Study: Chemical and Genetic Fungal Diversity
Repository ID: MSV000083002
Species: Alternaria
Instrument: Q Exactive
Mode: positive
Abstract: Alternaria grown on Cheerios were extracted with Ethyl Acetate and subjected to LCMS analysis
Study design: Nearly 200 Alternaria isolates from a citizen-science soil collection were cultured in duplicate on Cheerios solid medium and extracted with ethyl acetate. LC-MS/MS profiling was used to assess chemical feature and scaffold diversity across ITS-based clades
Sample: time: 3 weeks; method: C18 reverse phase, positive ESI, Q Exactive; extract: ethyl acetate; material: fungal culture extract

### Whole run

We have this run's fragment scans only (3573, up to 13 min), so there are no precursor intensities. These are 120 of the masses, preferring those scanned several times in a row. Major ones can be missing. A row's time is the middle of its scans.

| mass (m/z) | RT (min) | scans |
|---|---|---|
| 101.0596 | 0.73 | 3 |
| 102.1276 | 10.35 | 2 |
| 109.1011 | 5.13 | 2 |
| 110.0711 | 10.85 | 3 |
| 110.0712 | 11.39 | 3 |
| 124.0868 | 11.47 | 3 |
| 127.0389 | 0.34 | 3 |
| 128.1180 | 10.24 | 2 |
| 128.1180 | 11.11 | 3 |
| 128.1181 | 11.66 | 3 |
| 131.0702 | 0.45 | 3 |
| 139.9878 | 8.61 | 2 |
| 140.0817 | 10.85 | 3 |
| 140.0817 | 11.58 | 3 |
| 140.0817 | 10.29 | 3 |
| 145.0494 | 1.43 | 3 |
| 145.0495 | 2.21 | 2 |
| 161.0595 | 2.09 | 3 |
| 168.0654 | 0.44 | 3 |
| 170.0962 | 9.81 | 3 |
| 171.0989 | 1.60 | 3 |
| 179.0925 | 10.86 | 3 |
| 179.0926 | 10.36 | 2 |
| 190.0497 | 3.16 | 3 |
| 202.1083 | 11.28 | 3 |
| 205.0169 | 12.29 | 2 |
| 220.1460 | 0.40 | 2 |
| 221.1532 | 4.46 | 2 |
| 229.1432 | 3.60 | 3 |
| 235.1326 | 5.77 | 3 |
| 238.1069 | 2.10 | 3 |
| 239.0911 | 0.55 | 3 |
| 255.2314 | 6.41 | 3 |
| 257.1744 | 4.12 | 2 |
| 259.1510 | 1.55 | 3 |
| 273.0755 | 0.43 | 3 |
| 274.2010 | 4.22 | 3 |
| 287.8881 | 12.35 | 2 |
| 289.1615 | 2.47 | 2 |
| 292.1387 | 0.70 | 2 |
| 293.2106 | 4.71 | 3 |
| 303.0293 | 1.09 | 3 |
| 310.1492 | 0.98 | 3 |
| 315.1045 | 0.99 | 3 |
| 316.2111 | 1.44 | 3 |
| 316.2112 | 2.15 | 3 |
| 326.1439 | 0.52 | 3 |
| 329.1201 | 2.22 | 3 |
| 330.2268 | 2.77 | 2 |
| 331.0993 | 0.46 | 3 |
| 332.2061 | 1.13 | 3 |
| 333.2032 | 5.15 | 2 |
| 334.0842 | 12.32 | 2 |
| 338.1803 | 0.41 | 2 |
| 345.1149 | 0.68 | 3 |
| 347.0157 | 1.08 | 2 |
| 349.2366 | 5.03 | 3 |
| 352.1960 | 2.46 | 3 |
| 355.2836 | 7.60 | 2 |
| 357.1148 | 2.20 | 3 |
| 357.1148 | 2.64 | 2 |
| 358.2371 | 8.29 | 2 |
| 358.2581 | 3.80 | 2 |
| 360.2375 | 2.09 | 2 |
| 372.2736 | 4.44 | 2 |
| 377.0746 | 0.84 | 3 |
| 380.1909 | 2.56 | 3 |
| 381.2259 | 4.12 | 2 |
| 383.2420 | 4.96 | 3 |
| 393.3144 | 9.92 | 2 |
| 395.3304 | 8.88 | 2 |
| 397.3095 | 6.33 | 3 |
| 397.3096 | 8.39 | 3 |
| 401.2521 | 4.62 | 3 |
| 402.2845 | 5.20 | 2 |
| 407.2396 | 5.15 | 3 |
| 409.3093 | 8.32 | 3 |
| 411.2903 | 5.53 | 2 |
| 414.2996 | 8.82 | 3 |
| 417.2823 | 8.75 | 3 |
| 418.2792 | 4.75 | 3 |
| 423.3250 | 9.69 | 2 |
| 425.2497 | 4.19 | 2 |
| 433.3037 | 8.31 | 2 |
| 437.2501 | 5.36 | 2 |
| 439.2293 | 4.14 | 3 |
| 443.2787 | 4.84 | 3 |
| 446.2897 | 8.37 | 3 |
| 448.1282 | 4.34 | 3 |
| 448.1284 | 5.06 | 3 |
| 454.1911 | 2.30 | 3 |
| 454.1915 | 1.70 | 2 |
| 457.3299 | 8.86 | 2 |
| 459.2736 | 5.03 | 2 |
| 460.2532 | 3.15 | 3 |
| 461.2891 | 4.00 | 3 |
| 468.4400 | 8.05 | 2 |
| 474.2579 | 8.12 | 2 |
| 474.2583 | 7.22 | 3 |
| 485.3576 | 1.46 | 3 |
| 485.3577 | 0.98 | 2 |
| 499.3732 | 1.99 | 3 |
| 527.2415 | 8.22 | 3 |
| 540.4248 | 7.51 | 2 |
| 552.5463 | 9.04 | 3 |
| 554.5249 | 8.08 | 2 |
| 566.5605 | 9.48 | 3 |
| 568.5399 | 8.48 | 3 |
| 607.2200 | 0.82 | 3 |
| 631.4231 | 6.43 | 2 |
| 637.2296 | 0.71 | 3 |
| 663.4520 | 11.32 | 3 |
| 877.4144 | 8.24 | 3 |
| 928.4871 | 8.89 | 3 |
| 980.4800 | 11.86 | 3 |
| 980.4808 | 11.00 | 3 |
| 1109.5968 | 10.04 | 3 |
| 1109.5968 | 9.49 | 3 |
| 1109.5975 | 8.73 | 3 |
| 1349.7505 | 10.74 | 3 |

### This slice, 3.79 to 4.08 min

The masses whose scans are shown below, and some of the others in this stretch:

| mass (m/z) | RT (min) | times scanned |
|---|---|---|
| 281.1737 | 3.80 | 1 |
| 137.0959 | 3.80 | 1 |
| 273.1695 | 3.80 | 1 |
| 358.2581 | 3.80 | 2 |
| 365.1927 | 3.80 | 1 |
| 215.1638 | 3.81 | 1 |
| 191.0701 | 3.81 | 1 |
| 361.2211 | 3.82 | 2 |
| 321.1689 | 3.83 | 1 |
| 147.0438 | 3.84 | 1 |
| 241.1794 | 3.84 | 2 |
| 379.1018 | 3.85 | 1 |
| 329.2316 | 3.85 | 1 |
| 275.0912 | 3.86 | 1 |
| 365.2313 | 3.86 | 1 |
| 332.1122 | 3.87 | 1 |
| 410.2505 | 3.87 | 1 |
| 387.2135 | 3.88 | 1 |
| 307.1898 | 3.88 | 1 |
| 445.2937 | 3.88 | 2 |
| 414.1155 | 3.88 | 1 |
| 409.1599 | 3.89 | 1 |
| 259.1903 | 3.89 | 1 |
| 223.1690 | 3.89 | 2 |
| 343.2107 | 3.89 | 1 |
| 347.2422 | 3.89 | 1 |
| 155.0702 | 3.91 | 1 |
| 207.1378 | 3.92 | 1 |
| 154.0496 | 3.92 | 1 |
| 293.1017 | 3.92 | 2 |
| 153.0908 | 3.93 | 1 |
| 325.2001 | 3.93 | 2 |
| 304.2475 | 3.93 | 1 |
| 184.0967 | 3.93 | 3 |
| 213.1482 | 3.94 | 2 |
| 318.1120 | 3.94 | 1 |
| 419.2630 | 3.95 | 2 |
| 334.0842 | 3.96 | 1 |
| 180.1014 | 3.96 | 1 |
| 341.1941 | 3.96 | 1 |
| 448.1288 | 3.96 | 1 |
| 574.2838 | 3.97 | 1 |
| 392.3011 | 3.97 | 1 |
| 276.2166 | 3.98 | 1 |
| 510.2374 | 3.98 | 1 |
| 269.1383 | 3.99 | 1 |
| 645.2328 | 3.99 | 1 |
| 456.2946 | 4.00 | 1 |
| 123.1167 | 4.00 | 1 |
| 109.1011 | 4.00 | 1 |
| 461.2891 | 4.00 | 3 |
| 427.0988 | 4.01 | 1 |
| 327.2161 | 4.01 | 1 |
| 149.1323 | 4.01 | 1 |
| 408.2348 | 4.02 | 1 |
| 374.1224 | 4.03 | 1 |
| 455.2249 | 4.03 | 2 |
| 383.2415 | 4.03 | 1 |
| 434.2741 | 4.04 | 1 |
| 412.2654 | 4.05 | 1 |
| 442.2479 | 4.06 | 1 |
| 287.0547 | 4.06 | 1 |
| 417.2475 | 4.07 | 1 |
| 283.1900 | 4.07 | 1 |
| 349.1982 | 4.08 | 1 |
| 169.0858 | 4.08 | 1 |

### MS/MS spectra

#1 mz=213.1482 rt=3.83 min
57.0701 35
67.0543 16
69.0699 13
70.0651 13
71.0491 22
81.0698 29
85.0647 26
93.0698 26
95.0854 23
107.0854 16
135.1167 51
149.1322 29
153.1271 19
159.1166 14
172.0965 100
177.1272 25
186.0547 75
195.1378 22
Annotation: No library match. Formula: undetermined. Precursor loses H2O to 195.1378, 2 H2O to 177.1272, C2H4O2 to 153.1271, CH2O2 + H2O to 149.1322. Small ions: 153.1271 C10H17O+, 149.1322 C11H17+, 135.1167 C10H15+, 107.0854 C8H11+, 95.0854 C7H11+, 93.0698 C7H9+, 85.0647 C5H9O+, 81.0698 C6H9+, 71.0491 C4H7O+, 69.0699 C5H9+, 67.0543 C5H7+, 57.0701 C4H9+.

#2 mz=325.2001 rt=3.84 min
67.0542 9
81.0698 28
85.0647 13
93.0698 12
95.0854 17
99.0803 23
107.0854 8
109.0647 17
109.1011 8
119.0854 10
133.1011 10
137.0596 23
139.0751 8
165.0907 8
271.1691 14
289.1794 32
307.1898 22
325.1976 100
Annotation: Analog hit: FA 18:2;O3 | [M+H-H2O]+ | delta +13.9793 | +O -H2. (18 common, 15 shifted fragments) Ion formula C18H29O5+. Treat the relationship as a lead only.
Annotated peaks: 325.1976: C18H29O5+ precursor; 307.1898: C18H27O4+ loss of H2O; 289.1794: C18H25O3+ loss of 2 H2O; 271.1691: C18H23O2+ loss of 3 H2O; 165.0907: C10H13O2+; 139.0751: C8H11O2+; 137.0596: C8H9O2+; 133.1011: C10H13+; 119.0854: C9H11+; 109.1011: C8H13+; 109.0647: C7H9O+; 107.0854: C8H11+; 95.0854: C7H11+; 93.0698: C7H9+; 81.0698: C6H9+; 67.0542: C5H7+

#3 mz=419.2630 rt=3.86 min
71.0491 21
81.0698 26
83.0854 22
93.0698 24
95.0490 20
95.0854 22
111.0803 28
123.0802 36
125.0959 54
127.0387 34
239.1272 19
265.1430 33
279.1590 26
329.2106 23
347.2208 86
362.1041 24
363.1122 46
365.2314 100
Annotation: Best ion formula, uncertain: C21H39O8+. A better scan would help confirm this. (p = 0.77).
Annotated peaks: 365.2314: C21H33O5+ loss of 3 H2O; 347.2208: C21H31O4+; 329.2106: C21H29O3+; 127.0387: C6H7O3+; 125.0959: C8H13O+; 123.0802: C8H11O+; 111.0803: C7H11O+; 95.0854: C7H11+; 95.0490: C6H7O+; 93.0698: C7H9+; 83.0854: C6H11+; 81.0698: C6H9+; 71.0491: C4H7O+

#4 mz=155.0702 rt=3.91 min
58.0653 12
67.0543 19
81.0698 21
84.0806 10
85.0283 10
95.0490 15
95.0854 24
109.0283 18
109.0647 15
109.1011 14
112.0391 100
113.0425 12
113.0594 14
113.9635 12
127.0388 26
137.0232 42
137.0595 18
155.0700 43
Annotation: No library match. Formula: undetermined. Precursor loses H2O to 137.0595, C2H4 to 127.0388, C2H6O to 109.0283, C2H2O3 to 81.0698. Small ions: 137.0595 C8H9O2+, 127.0388 C6H7O3+, 113.0594 C6H9O2+, 112.0391 C5H6NO2+, 109.0647 C7H9O+, 109.0283 C6H5O2+, 95.0854 C7H11+, 95.0490 C6H7O+, 85.0283 C4H5O2+, 81.0698 C6H9+, 67.0543 C5H7+.

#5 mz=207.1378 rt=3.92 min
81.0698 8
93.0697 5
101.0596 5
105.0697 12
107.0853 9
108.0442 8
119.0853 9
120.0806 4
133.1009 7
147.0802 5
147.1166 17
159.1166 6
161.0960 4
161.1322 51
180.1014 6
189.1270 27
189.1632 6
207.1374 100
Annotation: Ion formula C13H19O2+; adduct and structure open. (p = 1.00).
Annotated peaks: 207.1374: C13H19O2+ precursor; 189.1270: C13H17O+ loss of H2O; 161.1322: C12H17+ loss of CH2O2; 161.0960: C11H13O+ loss of C2H6O; 159.1166: C12H15+ loss of CH4O2; 147.1166: C11H15+ loss of C2H4O2; 147.0802: C10H11O+ loss of C3H8O; 133.1009: C10H13+ loss of C3H6O2; 119.0853: C9H11+ loss of C4H8O2; 107.0853: C8H11+; 105.0697: C8H9+; 101.0596: C5H9O2+; 93.0697: C7H9+; 81.0698: C6H9+

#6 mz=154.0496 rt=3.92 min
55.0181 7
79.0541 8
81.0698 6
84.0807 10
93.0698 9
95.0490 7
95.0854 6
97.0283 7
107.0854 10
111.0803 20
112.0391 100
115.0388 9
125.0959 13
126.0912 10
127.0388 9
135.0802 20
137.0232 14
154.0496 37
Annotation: Ion formula C7H8NO3+; adduct and structure open. (p = 0.97).
Annotated peaks: 154.0496: C7H8NO3+ precursor; 137.0232: C7H5O3+ loss of NH3; 127.0388: C6H7O3+ loss of HCN; 115.0388: C5H7O3+ loss of C2HN; 112.0391: C5H6NO2+ loss of C2H2O; 97.0283: C5H5O2+ loss of C2H3NO; 95.0490: C6H7O+ loss of CHNO2; 79.0541: C6H7+ loss of CHNO3; 55.0181: C3H3O+ loss of C4H5NO2

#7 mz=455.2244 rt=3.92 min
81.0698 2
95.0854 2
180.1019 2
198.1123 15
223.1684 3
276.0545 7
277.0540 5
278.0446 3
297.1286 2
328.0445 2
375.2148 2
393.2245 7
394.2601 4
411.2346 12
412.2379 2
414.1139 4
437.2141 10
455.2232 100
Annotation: Best ion formula, uncertain: C21H36NaO9+. (p = 0.80).
Annotated peaks: 455.2232: C21H36NaO9+ precursor; 437.2141: C21H34NaO8+ loss of H2O; 411.2346: C20H36NaO7+ loss of CO2; 393.2245: C20H34NaO6+ loss of CH2O3; 375.2148: C20H32NaO5+ loss of CH4O4; 223.1684: C14H23O2+; 95.0854: C7H11+; 81.0698: C6H9+

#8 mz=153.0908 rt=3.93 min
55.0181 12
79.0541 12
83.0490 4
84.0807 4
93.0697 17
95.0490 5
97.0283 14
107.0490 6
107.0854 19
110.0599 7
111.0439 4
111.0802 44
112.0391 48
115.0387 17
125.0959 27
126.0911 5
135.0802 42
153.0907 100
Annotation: Ion formula C9H13O2+; adduct and structure open. (p = 1.00).
Annotated peaks: 153.0907: C9H13O2+ precursor; 135.0802: C9H11O+ loss of H2O; 125.0959: C8H13O+ loss of CO; 111.0802: C7H11O+ loss of C2H2O; 111.0439: C6H7O2+ loss of C3H6; 107.0854: C8H11+ loss of CH2O2; 107.0490: C7H7O+ loss of C2H6O; 97.0283: C5H5O2+ loss of C4H8; 95.0490: C6H7O+ loss of C3H6O; 93.0697: C7H9+ loss of C2H4O2; 83.0490: C5H7O+ loss of C4H6O; 79.0541: C6H7+ loss of C3H6O2; 55.0181: C3H3O+ loss of C6H10O

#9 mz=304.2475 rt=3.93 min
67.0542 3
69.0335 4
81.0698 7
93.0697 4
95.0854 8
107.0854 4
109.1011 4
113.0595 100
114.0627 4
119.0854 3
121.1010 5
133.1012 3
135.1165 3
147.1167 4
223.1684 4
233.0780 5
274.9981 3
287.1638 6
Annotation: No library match. Formula candidates: C16H34NO4+, score 0.79. Under C16H34NO4+: fragment formulas: 223.1684 C14H23O2+, 113.0595 C6H9O2+, 109.1011 C8H13+, 107.0854 C8H11+, 95.0854 C7H11+, 81.0698 C6H9+.

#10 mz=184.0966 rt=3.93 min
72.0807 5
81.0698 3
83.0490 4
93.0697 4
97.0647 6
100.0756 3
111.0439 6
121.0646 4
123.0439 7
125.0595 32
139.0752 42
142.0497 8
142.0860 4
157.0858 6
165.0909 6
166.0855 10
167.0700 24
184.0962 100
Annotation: Likely formula C9H13NO3 ([M+H]+, ion C9H14NO3+). (p = 0.92).
Annotated peaks: 184.0962: C9H14NO3+ precursor; 167.0700: C9H11O3+ loss of NH3; 166.0855: C9H12NO2+ loss of H2O; 157.0858: C8H13O3+ loss of HCN; 142.0860: C7H12NO2+ loss of C2H2O; 142.0497: C6H8NO3+ loss of C3H6; 139.0752: C8H11O2+ loss of CH3NO; 125.0595: C7H9O2+ loss of C2H5NO; 123.0439: C7H7O2+ loss of C2H7NO; 121.0646: C8H9O+ loss of CH5NO2; 111.0439: C6H7O2+ loss of C3H7NO; 100.0756: C5H10NO+ loss of C4H4O2; 97.0647: C6H9O+ loss of C3H5NO2; 93.0697: C7H9+ loss of C2H5NO3; 83.0490: C5H7O+; 81.0698: C6H9+; 72.0807: C4H10N+
Structure candidates for C9H13NO3 [M+H]+, most likely first: 3-Aipta, CC(=O)C1=C(O)C(C(C)C)NC1=O (0.20); something else (0.80)

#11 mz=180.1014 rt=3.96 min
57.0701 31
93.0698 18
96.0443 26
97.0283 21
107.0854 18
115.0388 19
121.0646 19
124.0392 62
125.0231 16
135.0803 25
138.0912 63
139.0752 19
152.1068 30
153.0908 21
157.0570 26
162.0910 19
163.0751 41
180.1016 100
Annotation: Best ion formula, uncertain: C10H14NO2+. (p = 0.87).
Annotated peaks: 180.1016: C10H14NO2+ precursor; 163.0751: C10H11O2+ loss of NH3; 162.0910: C10H12NO+ loss of H2O; 153.0908: C9H13O2+ loss of HCN; 152.1068: C9H14NO+ loss of CO; 139.0752: C8H11O2+ loss of C2H3N; 138.0912: C8H12NO+ loss of C2H2O; 135.0803: C9H11O+ loss of CH3NO; 124.0392: C6H6NO2+ loss of C4H8; 121.0646: C8H9O+ loss of C2H5NO; 107.0854: C8H11+ loss of C2H3NO2; 97.0283: C5H5O2+ loss of C5H9N; 96.0443: C5H6NO+ loss of C5H8O; 93.0698: C7H9+ loss of C3H5NO2; 57.0701: C4H9+

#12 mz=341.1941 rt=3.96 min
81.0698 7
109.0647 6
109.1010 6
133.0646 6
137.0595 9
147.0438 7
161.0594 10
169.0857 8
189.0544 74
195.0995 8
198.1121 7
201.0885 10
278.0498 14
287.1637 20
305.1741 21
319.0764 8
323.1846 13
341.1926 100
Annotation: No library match. Formula: undetermined. Precursor loses H2O to 323.1846, 2 H2O to 305.1741, 3 H2O to 287.1637. Small ions: 169.0857 C9H13O3+, 137.0595 C8H9O2+, 109.1010 C8H13+, 109.0647 C7H9O+, 81.0698 C6H9+.

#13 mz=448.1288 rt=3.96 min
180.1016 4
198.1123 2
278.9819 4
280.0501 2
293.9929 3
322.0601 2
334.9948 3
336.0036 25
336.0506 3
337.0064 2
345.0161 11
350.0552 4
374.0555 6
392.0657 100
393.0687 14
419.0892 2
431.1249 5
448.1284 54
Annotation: Likely metal adduct ion. (p = 0.50)

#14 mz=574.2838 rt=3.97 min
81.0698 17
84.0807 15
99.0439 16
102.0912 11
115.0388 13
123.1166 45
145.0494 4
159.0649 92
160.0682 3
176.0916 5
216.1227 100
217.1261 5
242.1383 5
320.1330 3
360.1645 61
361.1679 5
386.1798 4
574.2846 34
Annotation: Best ion formula, uncertain: C27H44NO12+. (p = 0.78).
Annotated peaks: 574.2846: C27H44NO12+ precursor; 360.1645: C16H26NO8+; 242.1383: C12H20NO4+; 216.1227: C10H18NO4+; 176.0916: C7H14NO4+; 159.0649: C7H11O4+; 145.0494: C6H9O4+; 123.1166: C9H15+; 115.0388: C5H7O3+; 102.0912: C5H12NO+; 99.0439: C5H7O2+; 84.0807: C5H10N+; 81.0698: C6H9+

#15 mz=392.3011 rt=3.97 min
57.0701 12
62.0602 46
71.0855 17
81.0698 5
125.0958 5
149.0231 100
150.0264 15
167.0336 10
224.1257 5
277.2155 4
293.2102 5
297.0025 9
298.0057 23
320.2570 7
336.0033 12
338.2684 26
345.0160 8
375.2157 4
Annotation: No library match. Formula: undetermined. Precursor loses 3 H2O to 338.2684. Small ions: 81.0698 C6H9+, 71.0855 C5H11+, 62.0602 C2H8NO+, 57.0701 C4H9+.

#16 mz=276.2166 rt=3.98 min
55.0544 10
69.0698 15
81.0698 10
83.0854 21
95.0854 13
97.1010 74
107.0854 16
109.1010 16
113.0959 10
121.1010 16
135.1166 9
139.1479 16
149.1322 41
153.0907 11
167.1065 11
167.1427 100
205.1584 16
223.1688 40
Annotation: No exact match. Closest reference: 2-[(2R,5S)-5-[(2S)-2-hydroxybutyl]oxolan-2-yl]propanoic acid, CCC(O)CC1CCC(C(C)C(=O)O)O1 ([M+NH4]+ 234.1700), shifted by +42.0470 (+C3H6). 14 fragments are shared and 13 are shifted. Ion C14H30NO4+, neutral C14H26O4. The link is tentative.
Annotated peaks: 223.1688: C14H23O2+ loss of 2 H2O + NH3; 205.1584: C14H21O+; 167.1427: C11H19O+; 149.1322: C11H17+; 139.1479: C10H19+; 135.1166: C10H15+; 113.0959: C7H13O+; 109.1010: C8H13+; 107.0854: C8H11+; 97.1010: C7H13+; 95.0854: C7H11+; 83.0854: C6H11+; 81.0698: C6H9+; 69.0698: C5H9+; 55.0544: C4H7+

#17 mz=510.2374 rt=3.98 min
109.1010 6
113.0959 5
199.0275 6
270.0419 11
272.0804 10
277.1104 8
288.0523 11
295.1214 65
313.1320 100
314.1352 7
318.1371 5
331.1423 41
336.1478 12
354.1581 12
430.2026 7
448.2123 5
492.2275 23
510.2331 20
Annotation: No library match. Formula candidates: C22H42NO8P2+, score 0.73. If right, neutral C22H41NO8P2, [M+H]+. Under C22H42NO8P2+: assigned product ions: 492.2275 C22H40NO7P2+, 354.1581 C14H30NO5P2+, 336.1478 C14H28NO4P2+, 331.1423 C12H29O6P2+, 318.1371 C14H26NO3P2+, 313.1320 C12H27O5P2+, 295.1214 C12H25O4P2+, 277.1104 C12H23O3P2+, 272.0804 C8H20NO5P2+, 199.0275 C5H13O4P2+, 113.0959 C7H13O+, 109.1010 C8H13+. Precursor loses H2O to 492.2275.

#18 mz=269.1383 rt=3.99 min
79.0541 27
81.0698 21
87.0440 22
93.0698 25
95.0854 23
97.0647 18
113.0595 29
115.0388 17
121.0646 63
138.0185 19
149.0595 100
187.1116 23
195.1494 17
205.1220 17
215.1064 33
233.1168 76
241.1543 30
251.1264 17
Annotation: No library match. Formula: undetermined. Precursor loses 2 H2O to 233.1168, 3 H2O to 215.1064, CH2O2 + H2O to 205.1220. Small ions: 121.0646 C8H9O+, 115.0388 C5H7O3+, 113.0595 C6H9O2+, 97.0647 C6H9O+, 95.0854 C7H11+, 93.0698 C7H9+, 87.0440 C4H7O2+, 81.0698 C6H9+, 79.0541 C6H7+.

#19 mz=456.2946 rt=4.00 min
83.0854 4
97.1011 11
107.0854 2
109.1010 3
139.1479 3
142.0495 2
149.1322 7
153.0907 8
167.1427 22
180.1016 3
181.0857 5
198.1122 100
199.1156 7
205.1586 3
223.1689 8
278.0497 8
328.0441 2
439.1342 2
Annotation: Ion formula C24H42NO7+; adduct and structure open. A better scan would help confirm this. (p = 0.93).
Annotated peaks: 223.1689: C14H23O2+; 198.1122: C10H16NO3+; 181.0857: C10H13O3+; 167.1427: C11H19O+; 153.0907: C9H13O2+; 149.1322: C11H17+; 97.1011: C7H13+

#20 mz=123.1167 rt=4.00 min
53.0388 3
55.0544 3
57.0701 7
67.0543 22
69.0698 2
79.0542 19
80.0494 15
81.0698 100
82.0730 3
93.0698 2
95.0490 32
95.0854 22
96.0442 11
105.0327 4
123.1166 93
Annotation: Ion formula C9H15+; adduct and structure open. Possibly formed in the source. (p = 0.98).
Annotated peaks: 123.1166: C9H15+ precursor; 95.0854: C7H11+ loss of C2H4; 81.0698: C6H9+ loss of C3H6; 79.0542: C6H7+ loss of C3H8; 67.0543: C5H7+ loss of C4H8; 57.0701: C4H9+ loss of C5H6

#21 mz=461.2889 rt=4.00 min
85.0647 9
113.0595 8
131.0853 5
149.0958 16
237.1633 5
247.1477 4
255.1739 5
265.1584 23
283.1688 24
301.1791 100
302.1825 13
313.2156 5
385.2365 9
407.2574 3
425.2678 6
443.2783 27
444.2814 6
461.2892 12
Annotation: Likely formula C27H40O6 ([M+H]+, ion C27H41O6+). (p = 0.74).
Annotated peaks: 461.2892: C27H41O6+ precursor; 443.2783: C27H39O5+ loss of H2O; 425.2678: C27H37O4+ loss of 2 H2O; 385.2365: C24H33O4+ loss of C3H8O2; 313.2156: C21H29O2+; 301.1791: C19H25O3+; 283.1688: C19H23O2+; 255.1739: C18H23O+; 247.1477: C19H19+; 237.1633: C18H21+; 149.0958: C10H13O+; 131.0853: C10H11+; 113.0595: C6H9O2+; 85.0647: C5H9O+

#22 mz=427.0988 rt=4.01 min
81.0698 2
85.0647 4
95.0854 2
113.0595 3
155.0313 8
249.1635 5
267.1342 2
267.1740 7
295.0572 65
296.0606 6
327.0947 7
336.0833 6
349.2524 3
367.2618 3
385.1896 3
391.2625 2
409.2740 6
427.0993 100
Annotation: Best ion formula, uncertain: C20H20NaO9+. (p = 0.89).
Annotated peaks: 427.0993: C20H20NaO9+ precursor; 295.0572: C15H12NaO5+; 155.0313: C5H8NaO4+; 113.0595: C6H9O2+; 85.0647: C5H9O+

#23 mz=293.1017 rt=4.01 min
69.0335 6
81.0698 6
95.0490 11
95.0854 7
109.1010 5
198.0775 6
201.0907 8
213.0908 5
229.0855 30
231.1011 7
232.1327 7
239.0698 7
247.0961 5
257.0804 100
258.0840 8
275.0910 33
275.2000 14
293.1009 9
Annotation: [M+H]+ of C15H16O6, probably Altenuene, COc1cc(O)c2c(c1)C1=CC(O)C(O)CC1(C)OC2=O. (p = 0.88).
Annotated peaks: 293.1009: C15H17O6+ precursor; 275.0910: C15H15O5+ loss of H2O; 257.0804: C15H13O4+ loss of 2 H2O; 247.0961: C14H15O4+ loss of CH2O2; 239.0698: C15H11O3+ loss of 3 H2O; 231.1011: C14H15O3+ loss of CH2O3; 229.0855: C14H13O3+ loss of CH2O2 + H2O; 213.0908: C14H13O2+ loss of CH4O4; 201.0907: C13H13O2+ loss of C2H4O4; 109.1010: C8H13+; 95.0854: C7H11+; 95.0490: C6H7O+; 81.0698: C6H9+; 69.0335: C4H5O+
Structure candidates for C15H16O6 [M+H]+, most likely first: Altenuene, COc1cc(O)c2c(c1)C1=CC(O)C(O)CC1(C)OC2=O (0.88); something else (0.12)

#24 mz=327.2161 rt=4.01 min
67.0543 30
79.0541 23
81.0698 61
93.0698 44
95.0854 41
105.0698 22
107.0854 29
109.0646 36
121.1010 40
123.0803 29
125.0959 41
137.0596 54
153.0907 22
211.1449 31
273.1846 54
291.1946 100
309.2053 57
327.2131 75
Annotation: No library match. Formula: undetermined. Precursor loses H2O to 309.2053, 2 H2O to 291.1946, 3 H2O to 273.1846. Small ions: 137.0596 C8H9O2+, 125.0959 C8H13O+, 123.0803 C8H11O+, 109.0646 C7H9O+, 107.0854 C8H11+, 105.0698 C8H9+, 95.0854 C7H11+, 93.0698 C7H9+, 81.0698 C6H9+, 79.0541 C6H7+, 67.0543 C5H7+.

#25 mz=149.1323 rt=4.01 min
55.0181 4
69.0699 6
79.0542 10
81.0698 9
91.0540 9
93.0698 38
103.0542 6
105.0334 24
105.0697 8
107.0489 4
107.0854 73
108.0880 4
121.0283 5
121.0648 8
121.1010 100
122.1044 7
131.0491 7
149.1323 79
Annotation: Ion formula C11H17+; adduct and structure open. (p = 1.00).
Annotated peaks: 149.1323: C11H17+ precursor; 107.0854: C8H11+ loss of C3H6; 105.0697: C8H9+ loss of C3H8; 93.0698: C7H9+ loss of C4H8; 91.0540: C7H7+ loss of C4H10; 81.0698: C6H9+ loss of C5H8; 79.0542: C6H7+ loss of C5H10; 69.0699: C5H9+ loss of C6H8

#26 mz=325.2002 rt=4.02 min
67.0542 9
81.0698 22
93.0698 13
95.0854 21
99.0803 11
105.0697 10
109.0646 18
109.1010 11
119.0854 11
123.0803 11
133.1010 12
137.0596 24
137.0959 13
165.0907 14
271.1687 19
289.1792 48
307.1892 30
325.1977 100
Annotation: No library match. Formula: undetermined. Precursor loses H2O to 307.1892, 2 H2O to 289.1792, 3 H2O to 271.1687. Small ions: 137.0959 C9H13O+, 137.0596 C8H9O2+, 133.1010 C10H13+, 123.0803 C8H11O+, 119.0854 C9H11+, 109.1010 C8H13+, 109.0646 C7H9O+, 105.0697 C8H9+, 99.0803 C6H11O+, 95.0854 C7H11+, 93.0698 C7H9+, 81.0698 C6H9+, 67.0542 C5H7+.

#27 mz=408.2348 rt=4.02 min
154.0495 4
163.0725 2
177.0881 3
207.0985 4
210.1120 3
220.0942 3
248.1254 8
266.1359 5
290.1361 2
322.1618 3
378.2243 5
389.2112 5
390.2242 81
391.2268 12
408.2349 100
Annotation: Best ion formula, uncertain: C20H35NNaO6+. (p = 0.64).
Annotated peaks: 408.2349: C20H35NNaO6+ precursor; 390.2242: C20H33NNaO5+ loss of H2O; 378.2243: C19H33NNaO5+ loss of CH2O; 266.1359: C12H21NNaO4+; 248.1254: C12H19NNaO3+; 207.0985: C10H16NaO3+; 154.0495: C7H8NO3+

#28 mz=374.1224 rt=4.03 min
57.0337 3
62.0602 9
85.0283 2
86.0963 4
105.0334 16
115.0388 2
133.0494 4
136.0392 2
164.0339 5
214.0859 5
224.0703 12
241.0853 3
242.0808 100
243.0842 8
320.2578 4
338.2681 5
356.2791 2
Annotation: Likely formula C19H19NO7 ([M+H]+, ion C19H20NO7+). (p = 0.76).
Annotated peaks: 242.0808: C14H12NO3+; 224.0703: C14H10NO2+; 214.0859: C13H12NO2+; 164.0339: C8H6NO3+; 133.0494: C5H9O4+; 105.0334: C7H5O+; 86.0963: C5H12N+; 62.0602: C2H8NO+

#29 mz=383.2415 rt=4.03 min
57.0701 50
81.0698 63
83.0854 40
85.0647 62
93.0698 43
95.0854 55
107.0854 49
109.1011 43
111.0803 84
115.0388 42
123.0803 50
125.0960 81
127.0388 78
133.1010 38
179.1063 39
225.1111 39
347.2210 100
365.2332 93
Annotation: Likely formula C21H34O6 ([M+H]+, ion C21H35O6+). (p = 0.83).
Annotated peaks: 347.2210: C21H31O4+ loss of 2 H2O; 225.1111: C12H17O4+; 179.1063: C11H15O2+; 133.1010: C10H13+; 127.0388: C6H7O3+; 125.0960: C8H13O+; 123.0803: C8H11O+; 115.0388: C5H7O3+; 111.0803: C7H11O+; 109.1011: C8H13+; 107.0854: C8H11+; 95.0854: C7H11+; 93.0698: C7H9+; 85.0647: C5H9O+; 83.0854: C6H11+; 81.0698: C6H9+; 57.0701: C4H9+

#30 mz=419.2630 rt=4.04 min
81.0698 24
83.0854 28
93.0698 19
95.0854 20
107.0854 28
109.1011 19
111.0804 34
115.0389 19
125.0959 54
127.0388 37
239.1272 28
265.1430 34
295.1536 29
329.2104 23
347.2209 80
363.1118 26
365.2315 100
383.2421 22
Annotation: Best ion formula, uncertain: C21H39O8+. A better scan would help confirm this. (p = 0.70).
Annotated peaks: 383.2421: C21H35O6+ loss of 2 H2O; 365.2315: C21H33O5+ loss of 3 H2O; 347.2209: C21H31O4+; 329.2104: C21H29O3+; 127.0388: C6H7O3+; 125.0959: C8H13O+; 115.0389: C5H7O3+; 111.0804: C7H11O+; 109.1011: C8H13+; 107.0854: C8H11+; 95.0854: C7H11+; 93.0698: C7H9+; 83.0854: C6H11+; 81.0698: C6H9+

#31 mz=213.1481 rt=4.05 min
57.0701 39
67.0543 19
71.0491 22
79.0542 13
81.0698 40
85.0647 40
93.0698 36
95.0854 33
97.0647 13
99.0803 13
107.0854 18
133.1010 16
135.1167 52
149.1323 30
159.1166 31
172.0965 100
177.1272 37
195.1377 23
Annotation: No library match. Formula: undetermined. Precursor loses H2O to 195.1377, 2 H2O to 177.1272, 3 H2O to 159.1166, CH2O2 + H2O to 149.1323. Small ions: 149.1323 C11H17+, 135.1167 C10H15+, 107.0854 C8H11+, 99.0803 C6H11O+, 97.0647 C6H9O+, 95.0854 C7H11+, 93.0698 C7H9+, 85.0647 C5H9O+, 81.0698 C6H9+, 79.0542 C6H7+, 71.0491 C4H7O+, 67.0543 C5H7+, 57.0701 C4H9+.

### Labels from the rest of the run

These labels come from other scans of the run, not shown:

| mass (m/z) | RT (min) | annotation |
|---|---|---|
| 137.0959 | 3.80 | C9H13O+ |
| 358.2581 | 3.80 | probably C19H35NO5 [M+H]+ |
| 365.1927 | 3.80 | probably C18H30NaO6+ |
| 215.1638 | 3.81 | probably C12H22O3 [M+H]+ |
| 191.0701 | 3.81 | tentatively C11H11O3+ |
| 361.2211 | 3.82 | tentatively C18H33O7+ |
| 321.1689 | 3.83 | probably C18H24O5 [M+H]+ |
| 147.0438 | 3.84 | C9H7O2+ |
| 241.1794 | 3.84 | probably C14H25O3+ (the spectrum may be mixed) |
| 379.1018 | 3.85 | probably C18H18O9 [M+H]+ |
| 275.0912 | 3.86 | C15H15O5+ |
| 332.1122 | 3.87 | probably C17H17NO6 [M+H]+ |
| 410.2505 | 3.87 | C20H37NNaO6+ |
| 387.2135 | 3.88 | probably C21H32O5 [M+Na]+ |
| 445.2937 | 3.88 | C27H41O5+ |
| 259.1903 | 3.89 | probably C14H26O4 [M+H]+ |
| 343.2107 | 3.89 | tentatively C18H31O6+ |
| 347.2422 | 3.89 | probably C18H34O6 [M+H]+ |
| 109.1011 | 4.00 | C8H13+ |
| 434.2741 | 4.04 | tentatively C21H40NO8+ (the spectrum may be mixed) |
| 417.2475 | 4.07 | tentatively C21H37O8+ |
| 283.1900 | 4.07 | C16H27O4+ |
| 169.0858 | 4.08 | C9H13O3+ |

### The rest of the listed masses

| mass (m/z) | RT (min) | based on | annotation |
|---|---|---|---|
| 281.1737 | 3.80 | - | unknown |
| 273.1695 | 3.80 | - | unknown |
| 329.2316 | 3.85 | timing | probably [M+H-H2O]+ of the molecule that gives 347.2422 (C18H34O6) |
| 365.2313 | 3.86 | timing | probably [M+H]+ of the molecule that gives 387.2135 (C21H32O5) |
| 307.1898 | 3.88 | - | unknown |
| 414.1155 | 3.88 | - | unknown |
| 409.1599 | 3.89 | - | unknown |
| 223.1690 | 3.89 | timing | probably [M+H-2H2O]+ of the molecule that gives 259.1903 (C14H26O4) |
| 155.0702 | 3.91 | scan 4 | unknown |
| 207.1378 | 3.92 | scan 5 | C13H19O2+ |
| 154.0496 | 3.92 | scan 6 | C7H8NO3+ |
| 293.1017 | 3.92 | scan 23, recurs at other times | likely Altenuene, C15H16O6 [M+H]+ (perhaps background, or a peak's tail) |
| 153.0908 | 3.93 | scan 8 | C9H13O2+ |
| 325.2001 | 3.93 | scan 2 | C18H29O5+ |
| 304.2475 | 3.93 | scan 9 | unknown |
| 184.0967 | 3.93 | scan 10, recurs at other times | probably C9H13NO3 [M+H]+ (perhaps background, or a peak's tail) |
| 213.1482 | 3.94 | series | likely an ethoxylated polymer, one of a series 44.026 Da apart in neutral mass |
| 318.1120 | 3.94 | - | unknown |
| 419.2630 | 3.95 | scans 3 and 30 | tentatively C21H39O8+ |
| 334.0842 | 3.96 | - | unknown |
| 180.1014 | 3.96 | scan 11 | tentatively C10H14NO2+ |
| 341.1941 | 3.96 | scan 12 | unknown |
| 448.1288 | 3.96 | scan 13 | probably a metal adduct ion |
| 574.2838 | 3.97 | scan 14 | tentatively C27H44NO12+ |
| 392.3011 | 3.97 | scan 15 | unknown |
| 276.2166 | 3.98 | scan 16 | probably C14H26O4 [M+NH4]+ |
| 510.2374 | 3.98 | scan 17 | unknown |
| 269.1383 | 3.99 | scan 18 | unknown |
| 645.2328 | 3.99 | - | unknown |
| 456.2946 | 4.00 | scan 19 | probably C24H42NO7+ |
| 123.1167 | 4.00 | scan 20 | C9H15+ |
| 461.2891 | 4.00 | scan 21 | probably C27H40O6 [M+H]+ |
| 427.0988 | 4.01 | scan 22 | tentatively C20H20NaO9+ |
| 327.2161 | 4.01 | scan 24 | unknown |
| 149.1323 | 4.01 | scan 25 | C11H17+ |
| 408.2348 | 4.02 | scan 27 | tentatively C20H35NNaO6+ |
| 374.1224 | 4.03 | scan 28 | probably C19H19NO7 [M+H]+ |
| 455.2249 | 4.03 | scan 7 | tentatively C21H36NaO9+ |
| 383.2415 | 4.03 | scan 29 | probably C21H34O6 [M+H]+ |
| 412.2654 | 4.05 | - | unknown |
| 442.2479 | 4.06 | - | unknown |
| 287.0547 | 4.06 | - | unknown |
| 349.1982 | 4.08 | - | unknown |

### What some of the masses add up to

- At 3.88 min, 2 masses probably come from one molecule, C21H32O5: 387.2135 [M+Na]+ and 365.2313 [M+H]+.
- At 3.89 min, 2 masses probably come from one molecule, C14H26O4: 259.1903 [M+H]+ and 223.1690 [M+H-2H2O]+.
- At 3.89 min, 2 masses probably come from one molecule, C18H34O6: 347.2422 [M+H]+ and 329.2316 [M+H-H2O]+.